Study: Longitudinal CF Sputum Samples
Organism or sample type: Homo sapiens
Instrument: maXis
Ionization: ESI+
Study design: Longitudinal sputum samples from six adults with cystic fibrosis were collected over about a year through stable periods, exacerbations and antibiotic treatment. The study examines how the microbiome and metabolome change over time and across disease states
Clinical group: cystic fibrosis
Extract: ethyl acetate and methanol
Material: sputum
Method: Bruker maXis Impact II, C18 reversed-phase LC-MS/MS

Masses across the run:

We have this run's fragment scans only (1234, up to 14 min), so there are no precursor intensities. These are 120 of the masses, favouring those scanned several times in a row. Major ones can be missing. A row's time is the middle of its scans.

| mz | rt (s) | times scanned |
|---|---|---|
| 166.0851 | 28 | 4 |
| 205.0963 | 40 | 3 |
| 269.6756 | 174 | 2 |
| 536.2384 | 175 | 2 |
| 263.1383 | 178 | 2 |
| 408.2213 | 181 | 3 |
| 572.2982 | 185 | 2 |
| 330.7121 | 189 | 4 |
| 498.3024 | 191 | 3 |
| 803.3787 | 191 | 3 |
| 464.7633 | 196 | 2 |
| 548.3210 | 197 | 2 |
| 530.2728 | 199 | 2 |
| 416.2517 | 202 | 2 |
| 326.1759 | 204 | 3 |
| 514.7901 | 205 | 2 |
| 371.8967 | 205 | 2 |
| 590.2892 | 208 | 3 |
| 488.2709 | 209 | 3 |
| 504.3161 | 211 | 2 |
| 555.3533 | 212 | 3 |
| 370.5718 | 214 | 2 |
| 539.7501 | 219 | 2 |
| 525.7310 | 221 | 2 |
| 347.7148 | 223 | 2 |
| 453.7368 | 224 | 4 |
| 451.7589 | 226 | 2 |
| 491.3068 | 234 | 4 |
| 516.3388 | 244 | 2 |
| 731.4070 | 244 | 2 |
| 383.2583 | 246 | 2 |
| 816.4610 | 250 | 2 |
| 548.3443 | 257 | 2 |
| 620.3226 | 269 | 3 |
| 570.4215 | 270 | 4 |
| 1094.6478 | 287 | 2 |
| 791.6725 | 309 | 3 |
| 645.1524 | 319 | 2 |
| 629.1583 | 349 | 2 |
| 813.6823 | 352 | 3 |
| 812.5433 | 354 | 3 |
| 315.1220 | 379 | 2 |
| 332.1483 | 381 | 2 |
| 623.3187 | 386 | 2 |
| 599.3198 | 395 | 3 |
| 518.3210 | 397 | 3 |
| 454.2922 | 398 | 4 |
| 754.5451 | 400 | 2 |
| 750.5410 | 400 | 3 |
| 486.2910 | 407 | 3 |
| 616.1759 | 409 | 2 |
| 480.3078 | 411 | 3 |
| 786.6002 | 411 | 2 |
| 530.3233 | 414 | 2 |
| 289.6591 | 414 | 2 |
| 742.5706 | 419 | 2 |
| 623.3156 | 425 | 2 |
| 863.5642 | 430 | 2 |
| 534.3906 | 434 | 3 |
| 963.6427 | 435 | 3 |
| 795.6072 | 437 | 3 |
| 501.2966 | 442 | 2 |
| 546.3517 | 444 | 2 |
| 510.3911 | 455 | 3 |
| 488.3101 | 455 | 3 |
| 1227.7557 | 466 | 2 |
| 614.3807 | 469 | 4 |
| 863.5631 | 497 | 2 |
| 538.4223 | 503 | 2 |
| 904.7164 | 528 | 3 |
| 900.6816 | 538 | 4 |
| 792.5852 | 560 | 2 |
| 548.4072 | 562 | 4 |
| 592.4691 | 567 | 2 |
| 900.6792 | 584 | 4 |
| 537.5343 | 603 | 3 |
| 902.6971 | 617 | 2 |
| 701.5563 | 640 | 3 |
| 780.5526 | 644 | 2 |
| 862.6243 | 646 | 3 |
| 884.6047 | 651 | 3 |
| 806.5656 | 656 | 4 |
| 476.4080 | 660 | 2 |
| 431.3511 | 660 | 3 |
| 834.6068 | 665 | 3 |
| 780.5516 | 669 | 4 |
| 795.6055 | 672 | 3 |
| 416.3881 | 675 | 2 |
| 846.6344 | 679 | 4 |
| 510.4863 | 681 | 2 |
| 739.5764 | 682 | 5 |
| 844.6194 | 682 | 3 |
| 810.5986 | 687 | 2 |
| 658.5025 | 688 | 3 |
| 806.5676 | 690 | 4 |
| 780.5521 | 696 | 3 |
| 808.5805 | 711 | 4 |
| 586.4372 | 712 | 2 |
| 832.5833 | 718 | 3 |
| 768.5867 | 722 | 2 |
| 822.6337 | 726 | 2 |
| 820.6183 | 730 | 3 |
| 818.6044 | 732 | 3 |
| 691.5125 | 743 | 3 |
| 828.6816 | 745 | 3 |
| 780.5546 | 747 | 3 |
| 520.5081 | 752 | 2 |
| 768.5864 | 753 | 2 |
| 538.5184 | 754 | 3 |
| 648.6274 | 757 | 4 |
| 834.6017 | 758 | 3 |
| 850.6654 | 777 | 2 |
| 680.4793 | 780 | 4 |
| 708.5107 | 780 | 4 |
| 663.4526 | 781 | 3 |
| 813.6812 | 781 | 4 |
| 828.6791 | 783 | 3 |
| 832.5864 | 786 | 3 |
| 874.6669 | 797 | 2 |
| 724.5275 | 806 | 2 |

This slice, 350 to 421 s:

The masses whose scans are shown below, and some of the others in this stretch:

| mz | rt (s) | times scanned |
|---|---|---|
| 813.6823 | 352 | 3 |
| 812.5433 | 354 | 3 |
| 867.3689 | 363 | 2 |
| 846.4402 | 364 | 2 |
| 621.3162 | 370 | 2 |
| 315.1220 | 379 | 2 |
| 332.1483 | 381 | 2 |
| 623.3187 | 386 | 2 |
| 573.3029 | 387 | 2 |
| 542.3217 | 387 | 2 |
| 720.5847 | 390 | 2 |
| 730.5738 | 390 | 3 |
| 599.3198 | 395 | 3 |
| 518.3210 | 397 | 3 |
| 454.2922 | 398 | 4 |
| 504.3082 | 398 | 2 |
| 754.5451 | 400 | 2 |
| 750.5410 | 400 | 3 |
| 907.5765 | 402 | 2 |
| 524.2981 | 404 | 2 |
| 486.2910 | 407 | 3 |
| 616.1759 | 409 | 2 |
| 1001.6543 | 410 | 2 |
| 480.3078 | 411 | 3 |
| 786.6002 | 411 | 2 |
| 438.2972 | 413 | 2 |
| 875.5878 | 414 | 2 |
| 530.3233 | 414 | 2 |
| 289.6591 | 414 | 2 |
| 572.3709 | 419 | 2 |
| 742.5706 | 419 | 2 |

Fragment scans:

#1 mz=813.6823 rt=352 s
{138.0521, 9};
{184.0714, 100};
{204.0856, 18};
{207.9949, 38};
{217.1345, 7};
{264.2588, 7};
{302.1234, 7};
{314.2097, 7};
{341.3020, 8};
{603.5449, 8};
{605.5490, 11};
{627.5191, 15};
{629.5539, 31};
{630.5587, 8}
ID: Level 3: SM 42:2;O2 | C47H93N2O6P | [M+H]+. Sum composition; the individual chains are not resolved.
Assigned peaks:
- 627.5191 C36H72N2O4P+
- 341.3020 C21H41O3+
- 314.2097 C20H28NO2+

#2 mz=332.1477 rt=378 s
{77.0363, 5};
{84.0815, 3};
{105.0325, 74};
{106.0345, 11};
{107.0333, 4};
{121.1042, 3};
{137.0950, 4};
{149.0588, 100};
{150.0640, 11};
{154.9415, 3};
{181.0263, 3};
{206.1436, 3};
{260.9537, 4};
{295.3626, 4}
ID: Diethylene glycol dibenzoate, O=C(OCCOCCOC(=O)c1ccccc1)c1ccccc1; C18H18O5, [M+NH4]+. No standard was run. Estimated probability 0.94. Class: Benzene and substituted derivatives.
Assigned peaks:
- 149.0588 C9H9O2+ (piece *CCOC(=O)c1ccccc1)
- 137.0950 C9H13O+
- 105.0325 C7H5O+ benzoyl
Ranked candidates for C18H18O5 [M+NH4]+:
- Diethylene glycol dibenzoate, O=C(OCCOCCOC(=O)c1ccccc1)c1ccccc1 94%
- other 6%

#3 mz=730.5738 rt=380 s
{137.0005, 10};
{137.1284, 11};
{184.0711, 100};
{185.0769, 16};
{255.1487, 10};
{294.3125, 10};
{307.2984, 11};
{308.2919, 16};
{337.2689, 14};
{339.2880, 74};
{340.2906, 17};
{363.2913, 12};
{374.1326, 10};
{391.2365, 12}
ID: Ion formula C41H81NO7P+; adduct and structure open. Estimated probability 0.93. Class: Glycerophospholipids.
Assigned peaks:
- 391.2365 C23H36O3P+
- 339.2880 C21H39O3+
- 308.2919 C20H38NO+
- 307.2984 C21H39O+
- 294.3125 C20H40N+

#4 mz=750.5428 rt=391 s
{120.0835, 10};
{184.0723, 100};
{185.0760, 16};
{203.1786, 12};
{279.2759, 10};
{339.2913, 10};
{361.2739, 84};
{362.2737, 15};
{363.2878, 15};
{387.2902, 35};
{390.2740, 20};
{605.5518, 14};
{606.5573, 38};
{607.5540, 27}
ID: Ion formula C43H77NO7P+; adduct and structure open. Estimated probability 0.98. Class: Glycerophospholipids.
Assigned peaks:
- 606.5573 C42H72NO+
- 390.2740 C20H41NO4P+
- 387.2902 C28H37N+•
- 363.2878 C23H39O3+
- 361.2739 C26H35N+•
- 203.1786 C15H23+

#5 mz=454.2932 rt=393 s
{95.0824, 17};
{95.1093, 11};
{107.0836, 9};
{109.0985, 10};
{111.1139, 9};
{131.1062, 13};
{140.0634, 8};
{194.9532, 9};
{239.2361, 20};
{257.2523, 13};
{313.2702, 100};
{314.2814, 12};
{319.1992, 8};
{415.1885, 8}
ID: Level 3: LPE 16:0 | C21H44NO7P | [M+H]+.
Assigned peaks:
- 313.2702 C19H37O3+
- 239.2361 C16H31O+
- 131.1062 C7H15O2+

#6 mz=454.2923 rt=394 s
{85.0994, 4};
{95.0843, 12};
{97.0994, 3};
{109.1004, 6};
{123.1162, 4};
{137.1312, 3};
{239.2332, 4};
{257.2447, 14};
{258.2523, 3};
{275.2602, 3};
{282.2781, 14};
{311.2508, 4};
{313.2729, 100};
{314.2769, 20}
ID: lysophosphatidylethanolamine; LPE 16:0; C21H44NO7P; [M+H]+.
Assigned peaks:
- 257.2447 C16H33O2+
- 109.1004 C8H13+
- 95.0843 C7H11+

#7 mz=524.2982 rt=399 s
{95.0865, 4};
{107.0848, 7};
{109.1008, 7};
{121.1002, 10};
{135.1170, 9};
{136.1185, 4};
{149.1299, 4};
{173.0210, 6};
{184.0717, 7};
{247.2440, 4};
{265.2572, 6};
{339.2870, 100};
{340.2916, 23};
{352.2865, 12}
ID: Ion formula C24H47NO9P+; adduct and structure open. Estimated probability 0.97. Class: Glycerophospholipids.
Assigned peaks:
- 339.2870 C21H39O3+
- 121.1002 C9H13+
- 109.1008 C8H13+
- 107.0848 C8H11+

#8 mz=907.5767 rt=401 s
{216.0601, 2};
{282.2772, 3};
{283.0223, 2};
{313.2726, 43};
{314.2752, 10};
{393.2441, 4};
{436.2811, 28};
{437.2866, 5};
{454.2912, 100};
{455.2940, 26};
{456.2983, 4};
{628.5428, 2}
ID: Appears at about the same time as scan 5, and together they fit one molecule, C21H44NO7P, as [M+H]+ there and [2M+H]+ here. The ion is then C42H89N2O14P2+.
Assigned peaks:
- 454.2912 C28H40NO4+
- 436.2811 C28H38NO3+
- 313.2726 C19H37O3+

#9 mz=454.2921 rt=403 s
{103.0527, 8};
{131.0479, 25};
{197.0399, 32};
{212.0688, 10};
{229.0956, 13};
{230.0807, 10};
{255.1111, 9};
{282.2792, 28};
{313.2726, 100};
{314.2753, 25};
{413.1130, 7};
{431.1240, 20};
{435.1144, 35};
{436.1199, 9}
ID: lysophosphatidylethanolamine; LPE 16:0; C21H44NO7P; [M+H]+.
Assigned peaks:
- 131.0479 C9H7O+
- 103.0527 C8H7+

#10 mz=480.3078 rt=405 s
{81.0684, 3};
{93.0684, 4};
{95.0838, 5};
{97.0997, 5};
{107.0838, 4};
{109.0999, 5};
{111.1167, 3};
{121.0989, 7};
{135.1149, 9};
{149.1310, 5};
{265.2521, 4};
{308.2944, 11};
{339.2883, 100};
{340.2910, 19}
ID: lysophosphatidylethanolamine; LPE 18:1; C23H46NO7P; [M+H]+. Double-bond position and branching are not determined.
Assigned peaks:
- 149.1310 C11H17+
- 135.1149 C10H15+
- 109.0999 C8H13+
- 97.0997 C7H13+

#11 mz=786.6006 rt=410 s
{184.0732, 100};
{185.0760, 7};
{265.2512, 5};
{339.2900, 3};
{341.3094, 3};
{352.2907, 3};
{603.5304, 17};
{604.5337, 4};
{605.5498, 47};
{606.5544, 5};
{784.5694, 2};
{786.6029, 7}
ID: [M+H]+ of PC 36:2, C44H84NO8P (rule-based lipid annotation). Sum composition; the individual chains are not resolved.
Assigned peaks:
- 786.6029 precursor
- 605.5498 C42H71NO+•
- 603.5304 C39H71O4+
- 265.2512 C18H33O+

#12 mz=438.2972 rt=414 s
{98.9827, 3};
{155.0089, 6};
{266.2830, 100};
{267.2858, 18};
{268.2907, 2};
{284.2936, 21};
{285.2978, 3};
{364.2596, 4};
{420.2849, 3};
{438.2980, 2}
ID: [M+H]+ of LPE O-16:1, C21H44NO6P; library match, given at the level the spectrum supports. (ether lysophosphatidylethanolamine).
Assigned peaks:
- 438.2980 precursor
- 420.2849 C21H43NO5P+
- 364.2596 C18H39NO4P+
- 284.2936 C18H38NO+
- 266.2830 C18H36N+
- 155.0089 C3H8O5P+
- 98.9827 H4O4P+

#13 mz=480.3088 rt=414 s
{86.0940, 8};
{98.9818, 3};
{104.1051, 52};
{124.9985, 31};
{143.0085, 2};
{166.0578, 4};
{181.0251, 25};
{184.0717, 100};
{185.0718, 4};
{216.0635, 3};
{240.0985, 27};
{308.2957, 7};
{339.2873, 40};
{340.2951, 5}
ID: Ion formula C23H47NO7P+; adduct and structure open. Estimated probability 1.00. Class: Glycerophospholipids.
Assigned peaks:
- 339.2873 C21H39O3+
- 240.0985 C8H19NO5P+
- 181.0251 C5H10O5P+
- 124.9985 C2H6O4P+

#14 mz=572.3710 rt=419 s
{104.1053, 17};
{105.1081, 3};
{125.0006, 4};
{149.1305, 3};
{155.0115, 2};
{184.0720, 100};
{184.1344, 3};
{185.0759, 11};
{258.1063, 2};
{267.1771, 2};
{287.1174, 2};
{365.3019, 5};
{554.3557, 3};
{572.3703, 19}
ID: Fragments are those of a lysophosphatidylcholine. Mass fits LPC 22:4, C30H54NO7P, as [M+H]+.
Assigned peaks:
- 572.3703 precursor
- 365.3019 C23H41O3+
- 104.1053 C5H14NO+

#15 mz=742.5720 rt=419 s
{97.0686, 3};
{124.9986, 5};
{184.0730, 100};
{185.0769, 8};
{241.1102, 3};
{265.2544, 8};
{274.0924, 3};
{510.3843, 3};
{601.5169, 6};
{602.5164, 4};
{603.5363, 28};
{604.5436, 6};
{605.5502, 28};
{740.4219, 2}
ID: [M+H]+ of PC O-34:3, C42H80NO7P (rule-based lipid annotation).
Assigned peaks:
- 124.9986 C2H6O4P+

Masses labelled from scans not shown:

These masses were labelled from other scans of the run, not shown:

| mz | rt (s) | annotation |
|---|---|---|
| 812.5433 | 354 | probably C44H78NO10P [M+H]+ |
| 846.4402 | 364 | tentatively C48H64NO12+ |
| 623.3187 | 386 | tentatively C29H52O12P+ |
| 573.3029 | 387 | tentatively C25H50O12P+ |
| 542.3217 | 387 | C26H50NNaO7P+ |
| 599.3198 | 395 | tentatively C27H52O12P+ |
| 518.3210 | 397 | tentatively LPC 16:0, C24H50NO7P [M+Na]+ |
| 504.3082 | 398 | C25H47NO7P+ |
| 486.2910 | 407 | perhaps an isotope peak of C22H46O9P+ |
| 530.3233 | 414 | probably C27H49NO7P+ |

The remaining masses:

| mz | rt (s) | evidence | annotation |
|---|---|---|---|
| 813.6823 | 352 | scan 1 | SM 42:2;O2, C47H93N2O6P [M+H]+ |
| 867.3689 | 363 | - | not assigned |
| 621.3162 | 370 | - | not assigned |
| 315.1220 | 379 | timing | probably [M+H]+ of the molecule that gives 332.1483 (Diethylene glycol dibenzoate), usually a lab contaminant |
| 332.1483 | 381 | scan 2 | Diethylene glycol dibenzoate, C18H18O5 [M+NH4]+, usually a lab contaminant |
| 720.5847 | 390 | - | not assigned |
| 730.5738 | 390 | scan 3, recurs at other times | C41H81NO7P+ (perhaps background, or a peak's tail) |
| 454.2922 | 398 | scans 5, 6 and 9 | LPE 16:0, C21H44NO7P [M+H]+ |
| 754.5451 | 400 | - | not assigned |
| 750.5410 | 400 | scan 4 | C43H77NO7P+ |
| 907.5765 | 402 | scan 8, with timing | probably [2M+H]+ of the molecule that gives 454.2922 (LPE 16:0) |
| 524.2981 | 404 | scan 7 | C24H47NO9P+ |
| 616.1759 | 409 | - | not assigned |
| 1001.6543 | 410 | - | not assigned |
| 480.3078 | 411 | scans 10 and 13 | LPE 18:1, C23H46NO7P [M+H]+ |
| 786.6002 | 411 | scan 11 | PC 36:2, C44H84NO8P [M+H]+ |
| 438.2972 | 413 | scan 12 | putatively LPE O-16:1, C21H44NO6P [M+H]+ |
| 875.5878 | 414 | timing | probably [2M+H]+ of the molecule that gives 438.2972 (putatively LPE O-16:1) |
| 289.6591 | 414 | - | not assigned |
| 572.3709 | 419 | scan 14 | LPC 22:4, C30H54NO7P [M+H]+ |
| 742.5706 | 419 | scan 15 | PC O-34:3, C42H80NO7P [M+H]+ |

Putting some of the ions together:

- At 381 s, 2 masses probably come from one molecule, Diethylene glycol dibenzoate (C18H18O5), usually a lab contaminant: 332.1483 [M+NH4]+ and 315.1220 [M+H]+.
- At 398 s, 2 masses probably come from one molecule, LPE 16:0 (C21H44NO7P): 454.2922 [M+H]+ and 907.5765 [2M+H]+.
- At 413 s, 2 masses probably come from one molecule, putatively LPE O-16:1 (C21H44NO6P): 438.2972 [M+H]+ and 875.5878 [2M+H]+.